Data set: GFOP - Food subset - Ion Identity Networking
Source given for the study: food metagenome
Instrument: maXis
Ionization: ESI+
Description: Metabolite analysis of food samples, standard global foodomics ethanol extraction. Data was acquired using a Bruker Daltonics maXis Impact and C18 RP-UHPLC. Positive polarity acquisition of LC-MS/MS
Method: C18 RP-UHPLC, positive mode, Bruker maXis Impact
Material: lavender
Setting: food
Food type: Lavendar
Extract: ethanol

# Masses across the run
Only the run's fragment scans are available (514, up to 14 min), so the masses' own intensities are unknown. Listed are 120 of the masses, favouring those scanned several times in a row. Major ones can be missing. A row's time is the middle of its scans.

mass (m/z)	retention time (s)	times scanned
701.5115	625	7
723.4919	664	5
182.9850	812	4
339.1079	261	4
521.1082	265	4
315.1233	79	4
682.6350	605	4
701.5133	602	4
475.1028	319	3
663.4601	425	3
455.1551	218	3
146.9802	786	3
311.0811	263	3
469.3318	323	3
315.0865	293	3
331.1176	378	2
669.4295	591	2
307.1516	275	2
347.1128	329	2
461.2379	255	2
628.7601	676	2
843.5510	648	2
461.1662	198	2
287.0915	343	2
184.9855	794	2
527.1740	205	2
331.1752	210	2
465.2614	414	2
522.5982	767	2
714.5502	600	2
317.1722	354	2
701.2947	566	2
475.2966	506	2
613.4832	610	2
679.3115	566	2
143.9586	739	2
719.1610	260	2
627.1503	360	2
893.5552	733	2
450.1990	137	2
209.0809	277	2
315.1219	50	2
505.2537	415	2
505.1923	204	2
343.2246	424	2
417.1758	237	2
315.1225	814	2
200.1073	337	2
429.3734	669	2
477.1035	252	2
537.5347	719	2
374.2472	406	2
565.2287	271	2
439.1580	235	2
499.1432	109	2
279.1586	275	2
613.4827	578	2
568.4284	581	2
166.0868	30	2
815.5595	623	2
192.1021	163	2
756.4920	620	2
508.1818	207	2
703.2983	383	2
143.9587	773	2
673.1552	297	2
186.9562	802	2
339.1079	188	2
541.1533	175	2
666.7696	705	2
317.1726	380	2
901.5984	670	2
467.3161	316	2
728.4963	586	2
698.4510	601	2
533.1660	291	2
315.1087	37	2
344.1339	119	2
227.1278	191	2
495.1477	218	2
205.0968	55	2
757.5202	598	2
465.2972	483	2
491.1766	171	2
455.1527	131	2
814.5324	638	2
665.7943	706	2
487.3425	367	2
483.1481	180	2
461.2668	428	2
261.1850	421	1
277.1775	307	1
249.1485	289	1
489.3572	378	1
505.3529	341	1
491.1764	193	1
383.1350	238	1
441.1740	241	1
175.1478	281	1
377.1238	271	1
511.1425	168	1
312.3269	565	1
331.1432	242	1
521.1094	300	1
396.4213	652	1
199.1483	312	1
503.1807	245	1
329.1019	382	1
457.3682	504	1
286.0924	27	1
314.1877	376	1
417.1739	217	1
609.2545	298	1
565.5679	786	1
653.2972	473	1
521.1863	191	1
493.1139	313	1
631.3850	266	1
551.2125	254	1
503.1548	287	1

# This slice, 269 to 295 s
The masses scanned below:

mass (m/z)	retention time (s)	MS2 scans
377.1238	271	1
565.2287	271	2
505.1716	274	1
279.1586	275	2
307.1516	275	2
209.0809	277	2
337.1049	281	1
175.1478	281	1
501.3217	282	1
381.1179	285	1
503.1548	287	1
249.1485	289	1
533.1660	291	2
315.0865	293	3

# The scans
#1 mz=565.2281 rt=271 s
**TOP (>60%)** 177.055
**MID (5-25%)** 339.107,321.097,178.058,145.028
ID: C28H37O12+; most likely C28H36O12 as [M+H]+. No structure assigned.
Fragment ions: 145.028 C9H5O2+; 177.055 C10H9O3+; 321.097 C16H17O7+; 339.107 C16H19O8+
Possible structures for C28H36O12 [M+H]+ (probability): COc1cc(C=CC(=O)OCC2OC(OCCC=CCC3C(=O)CCC3CC(=O)O)C(O)C(O)C2O)ccc1O 48%; other 52%

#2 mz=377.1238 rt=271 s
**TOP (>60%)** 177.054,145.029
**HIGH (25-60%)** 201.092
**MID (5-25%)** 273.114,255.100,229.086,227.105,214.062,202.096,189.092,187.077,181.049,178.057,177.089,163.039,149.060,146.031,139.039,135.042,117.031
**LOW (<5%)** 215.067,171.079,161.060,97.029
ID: Tentative composition C19H21O8+.
Fragment ions: 97.029 C5H5O2+; 139.039 C7H7O3+; 145.029 C9H5O2+; 149.060 C9H9O2+; 161.060 C10H9O2+; 163.039 C9H7O3+; 177.054 C10H9O3+; 181.049 C9H9O4+ (loss of C10H12O4); 189.092 C12H13O2+ (loss of C7H8O6); 229.086 C14H13O3+ (loss of C5H8O5)

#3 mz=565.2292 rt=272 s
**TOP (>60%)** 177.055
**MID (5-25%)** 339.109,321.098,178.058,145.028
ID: C28H37O12+; most likely C28H36O12 as [M+H]+. No structure assigned.
Fragment ions: 145.028 C9H5O2+; 177.055 C10H9O3+; 339.109 C16H19O8+
Possible structures for C28H36O12 [M+H]+ (probability): COc1cc(C=CC(=O)OCC2OC(OCCC=CCC3C(=O)CCC3CC(=O)O)C(O)C(O)C2O)ccc1O 48%; other 52%

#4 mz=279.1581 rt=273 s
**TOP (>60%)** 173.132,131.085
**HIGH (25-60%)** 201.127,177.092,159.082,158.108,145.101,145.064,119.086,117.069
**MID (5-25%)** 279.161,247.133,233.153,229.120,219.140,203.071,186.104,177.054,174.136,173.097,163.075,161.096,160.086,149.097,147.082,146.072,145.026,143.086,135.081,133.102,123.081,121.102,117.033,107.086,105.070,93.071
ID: C16H23O4+; most likely C16H22O4 as [M+H]+. No structure assigned. A better scan would help confirm this.
Fragment ions: 105.070 C8H9+ (loss of C8H14O4); 107.086 C8H11+ (loss of C8H12O4); 117.033 C8H5O+ (loss of C8H18O3); 117.069 C9H9+ (loss of C7H14O4); 119.086 C9H11+ (loss of C7H12O4); 123.081 C8H11O+ (loss of C8H12O3); 131.085 C10H11+ (loss of C6H12O4); 135.081 C9H11O+ (loss of C7H12O3); 143.086 C11H11+ (loss of C5H12O4); 145.064 C10H9O+ (loss of C6H14O3); 145.101 C11H13+ (loss of C5H10O4); 146.072 C10H10O+•; 149.097 C10H13O+ (loss of C6H10O3); 161.096 C11H13O+ (loss of C5H10O3); 163.075 C10H11O2+ (loss of C6H12O2); 173.132 C13H17+ (loss of C3H6O4); 177.054 C10H9O3+ (loss of C6H14O); 186.104 C13H14O+•; 201.127 C14H17O+ (loss of C2H6O3); 233.153 C15H21O2+ (loss of CH2O2); 247.133 C15H19O3+ (loss of CH4O); 279.161 C16H23O4+ (precursor)

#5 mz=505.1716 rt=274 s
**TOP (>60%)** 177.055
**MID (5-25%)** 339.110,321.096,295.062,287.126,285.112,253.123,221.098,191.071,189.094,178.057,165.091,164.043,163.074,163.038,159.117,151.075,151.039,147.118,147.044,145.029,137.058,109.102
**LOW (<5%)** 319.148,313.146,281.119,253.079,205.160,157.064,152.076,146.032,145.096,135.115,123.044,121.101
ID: Tentative composition C25H29O11+.
Fragment ions: 109.102 C8H13+; 121.101 C9H13+; 123.044 C7H7O2+; 145.029 C9H5O2+; 147.044 C9H7O2+; 151.039 C8H7O3+; 151.075 C9H11O2+; 157.064 C11H9O+; 159.117 C12H15+; 163.038 C9H7O3+; 165.091 C10H13O2+; 177.055 C10H9O3+; 191.071 C11H11O3+; 285.112 C17H17O4+

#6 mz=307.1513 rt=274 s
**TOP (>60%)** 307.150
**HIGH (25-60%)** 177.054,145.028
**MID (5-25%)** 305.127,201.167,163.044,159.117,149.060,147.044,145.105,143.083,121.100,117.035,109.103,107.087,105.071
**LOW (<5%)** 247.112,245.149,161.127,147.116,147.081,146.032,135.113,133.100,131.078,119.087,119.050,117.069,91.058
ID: Tentative composition C15H24NaO5+.

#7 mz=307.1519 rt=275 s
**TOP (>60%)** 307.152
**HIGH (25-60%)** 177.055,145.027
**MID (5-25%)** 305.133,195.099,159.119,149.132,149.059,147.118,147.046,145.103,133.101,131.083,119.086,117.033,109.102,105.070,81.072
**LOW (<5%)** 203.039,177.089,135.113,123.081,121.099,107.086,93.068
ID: Tentative composition C15H24NaO5+.

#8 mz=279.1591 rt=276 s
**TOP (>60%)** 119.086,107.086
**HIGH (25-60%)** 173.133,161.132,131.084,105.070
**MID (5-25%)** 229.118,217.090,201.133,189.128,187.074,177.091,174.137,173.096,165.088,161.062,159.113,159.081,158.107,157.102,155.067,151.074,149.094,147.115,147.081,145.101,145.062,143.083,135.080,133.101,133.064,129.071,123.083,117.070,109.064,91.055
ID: C16H23O4+; most likely C16H22O4 as [M+H]+. No structure assigned.
Fragment ions: 91.055 C7H7+ (loss of C9H16O4); 105.070 C8H9+ (loss of C8H14O4); 107.086 C8H11+ (loss of C8H12O4); 109.064 C7H9O+ (loss of C9H14O3); 117.070 C9H9+ (loss of C7H14O4); 119.086 C9H11+ (loss of C7H12O4); 133.064 C9H9O+ (loss of C7H14O3); 133.101 C10H13+ (loss of C6H10O4); 135.080 C9H11O+ (loss of C7H12O3); 145.101 C11H13+ (loss of C5H10O4); 147.081 C10H11O+ (loss of C6H12O3); 157.102 C12H13+ (loss of C4H10O4); 159.081 C11H11O+ (loss of C5H12O3); 161.132 C12H17+ (loss of C4H6O4); 173.096 C12H13O+ (loss of C4H10O3); 173.133 C13H17+ (loss of C3H6O4); 177.091 C11H13O2+ (loss of C5H10O2); 189.128 C13H17O+ (loss of C3H6O3)

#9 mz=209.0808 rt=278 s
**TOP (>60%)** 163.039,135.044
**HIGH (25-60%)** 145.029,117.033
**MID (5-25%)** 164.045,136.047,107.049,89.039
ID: C11H12O4, [M+H]+: Ethyl caffeate or an isomer (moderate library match). CCOC(=O)C=Cc1ccc(O)c(O)c1.
Fragment ions: 89.039 C7H5+ (loss of C4H8O4); 107.049 C7H7O+ (loss of C4H6O3); 117.033 C8H5O+ (loss of C3H8O3); 135.044 C8H7O2+ (loss of C3H6O2); 145.029 C9H5O2+; 163.039 C9H7O3+ (loss of C2H6O)

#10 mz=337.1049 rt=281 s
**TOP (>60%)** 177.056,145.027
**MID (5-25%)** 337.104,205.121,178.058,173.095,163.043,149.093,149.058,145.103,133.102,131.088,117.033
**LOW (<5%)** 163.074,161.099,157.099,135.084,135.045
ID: [M+Na]+ of C18H18O5, probably Diethylene glycol dibenzoate, O=C(OCCOCCOC(=O)c1ccccc1)c1ccccc1. This ion alone may not settle the call.
Fragment ions: 117.033 C8H5O+; 135.045 C8H7O2+ (piece *COC(=O)c1ccccc1); 145.027 C9H5O2+ (loss of C9H13NaO3); 177.056 C10H9O3+ (loss of C8H9NaO2); 337.104 C18H18NaO5+ (precursor)

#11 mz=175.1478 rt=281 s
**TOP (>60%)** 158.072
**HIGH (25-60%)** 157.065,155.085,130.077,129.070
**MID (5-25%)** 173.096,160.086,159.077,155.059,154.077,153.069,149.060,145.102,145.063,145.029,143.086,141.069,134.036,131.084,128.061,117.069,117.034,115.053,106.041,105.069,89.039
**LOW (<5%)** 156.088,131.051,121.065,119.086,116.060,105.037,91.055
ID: No formula scored well. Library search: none.

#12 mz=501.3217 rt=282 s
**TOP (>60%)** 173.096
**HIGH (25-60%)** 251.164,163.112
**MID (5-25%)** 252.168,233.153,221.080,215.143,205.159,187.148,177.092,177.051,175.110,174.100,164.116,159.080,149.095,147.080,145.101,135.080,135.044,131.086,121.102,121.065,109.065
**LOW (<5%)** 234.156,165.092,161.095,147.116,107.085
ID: Tentative composition C30H45O6+.
Fragment ions: 107.085 C8H11+; 109.065 C7H9O+; 121.065 C8H9O+; 121.102 C9H13+; 131.086 C10H11+; 135.044 C8H7O2+; 135.080 C9H11O+; 145.101 C11H13+; 147.080 C10H11O+; 147.116 C11H15+; 149.095 C10H13O+; 159.080 C11H11O+; 161.095 C11H13O+; 163.112 C11H15O+; 165.092 C10H13O2+; 173.096 C12H13O+; 177.092 C11H13O2+; 187.148 C14H19+; 205.159 C14H21O+; 215.143 C15H19O+; 221.080 C12H13O4+; 233.153 C15H21O2+; 251.164 C15H23O3+

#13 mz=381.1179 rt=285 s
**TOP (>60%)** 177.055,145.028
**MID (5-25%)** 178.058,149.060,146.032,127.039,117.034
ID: Ion formula C18H21O9+; adduct and structure open.
Fragment ions: 117.034 C8H5O+; 127.039 C6H7O3+; 145.028 C9H5O2+; 149.060 C9H9O2+; 177.055 C10H9O3+

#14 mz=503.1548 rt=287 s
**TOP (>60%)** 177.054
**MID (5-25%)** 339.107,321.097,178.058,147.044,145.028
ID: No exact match. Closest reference: [(4E)-7-acetyloxy-6-hydroxy-2-methyl-10-oxo-2,3,6,7,8,9-hexahydrooxecin-3-yl] (E)-but-2-enoate, O=C(C=Cc1ccc(O)cc1)OCC1OC(OC(=O)C=Cc2ccc(O)cc2)C(O)C(O)C1O ([M+H]+ 473.1442), shifted by +30.0106 (+CH2O). (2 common, 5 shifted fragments) That gives C25H26O11 ([M+H]+). The formula is firmer than the structure.
Fragment ions: 147.044 C9H7O2+; 177.054 C10H9O3+; 321.097 C16H17O7+ (loss of C9H10O4)

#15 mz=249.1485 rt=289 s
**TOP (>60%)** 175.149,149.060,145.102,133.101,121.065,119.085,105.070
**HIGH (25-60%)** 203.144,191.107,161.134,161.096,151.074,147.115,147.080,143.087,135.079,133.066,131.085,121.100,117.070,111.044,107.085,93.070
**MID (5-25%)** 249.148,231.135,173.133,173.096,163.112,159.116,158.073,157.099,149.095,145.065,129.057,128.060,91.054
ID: C15H21O3+; most likely C15H20O3 as [M+H]+. No structure assigned. Class: Prenol lipids.
Fragment ions: 91.054 C7H7+ (loss of C8H14O3); 93.070 C7H9+ (loss of C8H12O3); 105.070 C8H9+ (loss of C7H12O3); 107.085 C8H11+ (loss of C7H10O3); 111.044 C6H7O2+ (loss of C9H14O); 117.070 C9H9+ (loss of C6H12O3); 119.085 C9H11+ (loss of C6H10O3); 121.065 C8H9O+ (loss of C7H12O2); 121.100 C9H13+ (loss of C6H8O3); 131.085 C10H11+ (loss of C5H10O3); 133.066 C9H9O+ (loss of C6H12O2); 133.101 C10H13+ (loss of C5H8O3); 145.065 C10H9O+ (loss of C5H12O2); 145.102 C11H13+ (loss of C4H8O3); 147.080 C10H11O+ (loss of C5H10O2); 149.060 C9H9O2+ (loss of C6H12O); 149.095 C10H13O+ (loss of C5H8O2); 158.073 C11H10O+•; 159.116 C12H15+ (loss of C3H6O3); 161.096 C11H13O+ (loss of C4H8O2); 163.112 C11H15O+ (loss of C4H6O2); 173.096 C12H13O+ (loss of C3H8O2); 173.133 C13H17+ (loss of C2H4O3); 175.149 C13H19+ (loss of C2H2O3); 191.107 C12H15O2+ (loss of C3H6O); 203.144 C14H19O+ (loss of CH2O2); 249.148 C15H21O3+ (precursor)
Possible structures (probability): Quadrone, CC1(C)CC23C4COC(=O)C2CCC1C3CC4=O as [M+H]+ 6%; gamma-lactone-2-keto[5.5.5.5]fenestrane, CC1(C)CC2(C)CC(=O)C3OC(=O)C4CCC1C432 as [M+H]+ 6%; CCC=CC=CC1(C)OC(CC(CO)OC)=CC1=O as [M+H-H2O]+ 4%; other 84%

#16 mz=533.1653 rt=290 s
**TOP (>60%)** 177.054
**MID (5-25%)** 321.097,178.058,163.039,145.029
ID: C26H29O12+; most likely C26H28O12 as [M+H]+. No structure assigned.
Fragment ions: 145.029 C9H5O2+; 163.039 C9H7O3+; 177.054 C10H9O3+; 321.097 C16H17O7+

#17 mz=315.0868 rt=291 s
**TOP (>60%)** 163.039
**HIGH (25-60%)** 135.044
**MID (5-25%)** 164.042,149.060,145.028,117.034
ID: C17H15O6+; most likely C17H14O6 as [M+H]+. No structure assigned.
Fragment ions: 117.034 C8H5O+ (loss of C9H10O5); 135.044 C8H7O2+ (loss of C9H8O4); 145.028 C9H5O2+ (loss of C8H10O4); 149.060 C9H9O2+ (loss of C8H6O4); 163.039 C9H7O3+ (loss of C8H8O3)
Possible structures for C17H14O6 [M+H]+ (probability): 3,4-Dihydroxycinnamoyl-(Z)-2-(3,4-dihydroxyphenyl)ethenol, O=C(C=Cc1ccc(O)c(O)c1)OC=Cc1ccc(O)c(O)c1 27%; O=C(C=Cc1ccc(O)c(O)c1)Cc1ccc(O)cc1C(=O)O 6%; O=C(C=Cc1ccc(O)c(O)c1)OC=Cc1cc(O)cc(O)c1 4%; other 63%

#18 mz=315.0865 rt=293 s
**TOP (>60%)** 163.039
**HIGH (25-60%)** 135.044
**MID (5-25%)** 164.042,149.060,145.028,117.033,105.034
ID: C17H15O6+; most likely C17H14O6 as [M+H]+. No structure assigned.
Fragment ions: 105.034 C7H5O+; 117.033 C8H5O+ (loss of C9H10O5); 135.044 C8H7O2+ (loss of C9H8O4); 145.028 C9H5O2+ (loss of C8H10O4); 149.060 C9H9O2+ (loss of C8H6O4); 163.039 C9H7O3+ (loss of C8H8O3)
Possible structures for C17H14O6 [M+H]+ (probability): 3,4-Dihydroxycinnamoyl-(Z)-2-(3,4-dihydroxyphenyl)ethenol, O=C(C=Cc1ccc(O)c(O)c1)OC=Cc1ccc(O)c(O)c1 27%; O=C(C=Cc1ccc(O)c(O)c1)Cc1ccc(O)cc1C(=O)O 6%; O=C(C=Cc1ccc(O)c(O)c1)OC=Cc1cc(O)cc(O)c1 4%; other 63%

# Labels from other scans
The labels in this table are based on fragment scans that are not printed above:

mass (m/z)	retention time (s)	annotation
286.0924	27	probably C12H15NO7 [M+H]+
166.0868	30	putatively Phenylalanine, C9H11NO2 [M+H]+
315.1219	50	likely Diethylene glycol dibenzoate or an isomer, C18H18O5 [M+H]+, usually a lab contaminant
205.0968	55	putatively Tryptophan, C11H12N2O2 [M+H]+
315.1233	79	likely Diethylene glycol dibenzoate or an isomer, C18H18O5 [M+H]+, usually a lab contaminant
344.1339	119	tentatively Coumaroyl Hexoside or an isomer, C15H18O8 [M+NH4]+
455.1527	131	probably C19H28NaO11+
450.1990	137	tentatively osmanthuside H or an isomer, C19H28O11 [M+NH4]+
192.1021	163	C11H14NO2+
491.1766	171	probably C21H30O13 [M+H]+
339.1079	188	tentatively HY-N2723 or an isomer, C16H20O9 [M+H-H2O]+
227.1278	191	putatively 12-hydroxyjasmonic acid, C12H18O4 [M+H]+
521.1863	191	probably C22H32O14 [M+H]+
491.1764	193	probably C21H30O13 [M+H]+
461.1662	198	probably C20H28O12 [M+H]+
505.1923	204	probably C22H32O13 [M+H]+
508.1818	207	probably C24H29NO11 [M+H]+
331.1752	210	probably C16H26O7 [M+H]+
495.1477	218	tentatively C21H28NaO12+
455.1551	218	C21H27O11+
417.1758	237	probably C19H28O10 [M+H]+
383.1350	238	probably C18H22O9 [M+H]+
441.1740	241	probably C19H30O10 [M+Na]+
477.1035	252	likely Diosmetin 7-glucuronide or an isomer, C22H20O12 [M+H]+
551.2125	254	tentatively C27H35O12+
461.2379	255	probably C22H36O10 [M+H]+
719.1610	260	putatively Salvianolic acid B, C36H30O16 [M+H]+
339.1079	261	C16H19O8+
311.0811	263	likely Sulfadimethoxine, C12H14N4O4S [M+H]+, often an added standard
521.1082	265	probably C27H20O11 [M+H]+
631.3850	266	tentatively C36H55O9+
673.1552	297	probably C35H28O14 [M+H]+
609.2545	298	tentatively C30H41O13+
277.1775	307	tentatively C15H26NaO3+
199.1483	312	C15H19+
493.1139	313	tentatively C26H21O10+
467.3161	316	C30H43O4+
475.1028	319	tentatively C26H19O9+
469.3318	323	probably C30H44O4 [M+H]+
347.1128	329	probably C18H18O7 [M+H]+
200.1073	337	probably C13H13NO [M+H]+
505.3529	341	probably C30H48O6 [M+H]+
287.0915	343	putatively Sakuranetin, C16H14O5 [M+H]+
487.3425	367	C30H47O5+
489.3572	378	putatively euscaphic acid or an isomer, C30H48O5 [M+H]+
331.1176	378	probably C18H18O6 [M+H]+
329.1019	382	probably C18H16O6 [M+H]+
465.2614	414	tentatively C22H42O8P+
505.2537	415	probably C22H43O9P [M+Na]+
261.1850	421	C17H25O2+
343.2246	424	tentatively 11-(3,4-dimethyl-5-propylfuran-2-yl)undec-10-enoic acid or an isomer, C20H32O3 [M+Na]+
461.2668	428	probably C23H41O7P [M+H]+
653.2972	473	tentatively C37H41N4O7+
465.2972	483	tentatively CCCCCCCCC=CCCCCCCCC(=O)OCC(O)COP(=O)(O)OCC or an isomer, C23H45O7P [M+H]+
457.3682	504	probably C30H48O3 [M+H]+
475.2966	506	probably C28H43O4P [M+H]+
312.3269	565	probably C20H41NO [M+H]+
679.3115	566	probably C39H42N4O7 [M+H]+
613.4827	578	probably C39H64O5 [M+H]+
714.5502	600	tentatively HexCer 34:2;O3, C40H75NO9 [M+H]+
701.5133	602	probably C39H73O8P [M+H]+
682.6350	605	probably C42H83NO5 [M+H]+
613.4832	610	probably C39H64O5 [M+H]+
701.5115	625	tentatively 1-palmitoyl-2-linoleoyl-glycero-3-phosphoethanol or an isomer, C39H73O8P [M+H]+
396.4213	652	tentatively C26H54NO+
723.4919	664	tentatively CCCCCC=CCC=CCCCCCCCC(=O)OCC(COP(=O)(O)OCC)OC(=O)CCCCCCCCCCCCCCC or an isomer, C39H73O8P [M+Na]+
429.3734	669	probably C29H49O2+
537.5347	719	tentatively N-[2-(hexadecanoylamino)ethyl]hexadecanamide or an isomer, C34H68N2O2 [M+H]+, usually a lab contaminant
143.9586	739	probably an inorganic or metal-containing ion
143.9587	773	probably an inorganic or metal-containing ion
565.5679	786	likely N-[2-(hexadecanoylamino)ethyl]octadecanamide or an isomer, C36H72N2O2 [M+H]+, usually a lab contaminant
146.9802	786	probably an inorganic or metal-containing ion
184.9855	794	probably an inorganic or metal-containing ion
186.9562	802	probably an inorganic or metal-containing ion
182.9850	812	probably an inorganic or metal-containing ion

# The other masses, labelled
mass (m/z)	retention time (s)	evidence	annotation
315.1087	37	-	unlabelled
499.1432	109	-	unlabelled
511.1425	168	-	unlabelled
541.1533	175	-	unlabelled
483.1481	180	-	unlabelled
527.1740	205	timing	probably [M+Na]+ of the molecule that gives 505.1923 (C22H32O13)
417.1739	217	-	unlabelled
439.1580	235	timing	probably [M+Na]+ of the molecule that gives 417.1758 (C19H28O10)
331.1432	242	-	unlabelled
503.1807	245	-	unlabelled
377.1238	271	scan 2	tentatively C19H21O8+
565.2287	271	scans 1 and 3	probably C28H36O12 [M+H]+
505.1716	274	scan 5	tentatively C25H29O11+
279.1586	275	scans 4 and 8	probably C16H22O4 [M+H]+
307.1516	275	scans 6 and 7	tentatively C15H24NaO5+
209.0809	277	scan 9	tentatively Ethyl caffeate or an isomer, C11H12O4 [M+H]+
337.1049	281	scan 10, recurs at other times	likely Diethylene glycol dibenzoate, C18H18O5 [M+Na]+, usually a lab contaminant (perhaps background, or a peak's tail)
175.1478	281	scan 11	unlabelled
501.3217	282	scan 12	tentatively C30H45O6+
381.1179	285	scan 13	C18H21O9+
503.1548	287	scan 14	probably C25H26O11 [M+H]+
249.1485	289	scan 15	probably C15H20O3 [M+H]+
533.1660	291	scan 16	probably C26H28O12 [M+H]+
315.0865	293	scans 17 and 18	probably C17H14O6 [M+H]+
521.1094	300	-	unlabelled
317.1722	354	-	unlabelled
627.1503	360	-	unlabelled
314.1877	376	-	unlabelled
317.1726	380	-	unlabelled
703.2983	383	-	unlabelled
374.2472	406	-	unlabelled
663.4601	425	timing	probably [2M+Na]+ of the molecule that gives 343.2246 (C20H32O3)
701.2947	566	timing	probably [M+Na]+ of the molecule that gives 679.3115 (C39H42N4O7)
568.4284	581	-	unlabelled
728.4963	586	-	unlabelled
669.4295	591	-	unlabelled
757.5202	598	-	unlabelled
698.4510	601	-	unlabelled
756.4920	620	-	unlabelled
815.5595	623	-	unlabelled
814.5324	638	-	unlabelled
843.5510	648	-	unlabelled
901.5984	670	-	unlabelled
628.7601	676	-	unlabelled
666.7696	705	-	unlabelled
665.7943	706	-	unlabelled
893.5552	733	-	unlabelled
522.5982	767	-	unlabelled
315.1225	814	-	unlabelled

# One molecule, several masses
- At 204 s, 2 masses probably come from one molecule, C22H32O13: 505.1923 [M+H]+ and 527.1740 [M+Na]+.
- At 237 s, 2 masses probably come from one molecule, C19H28O10: 417.1758 [M+H]+ and 439.1580 [M+Na]+.
- At 424 s, 2 masses probably come from one molecule, tentatively 11-(3,4-dimethyl-5-propylfuran-2-yl)undec-10-enoic acid or an isomer (C20H32O3): 343.2246 [M+Na]+ and 663.4601 [2M+Na]+.
- At 566 s, 2 masses probably come from one molecule, C39H42N4O7: 679.3115 [M+H]+ and 701.2947 [M+Na]+.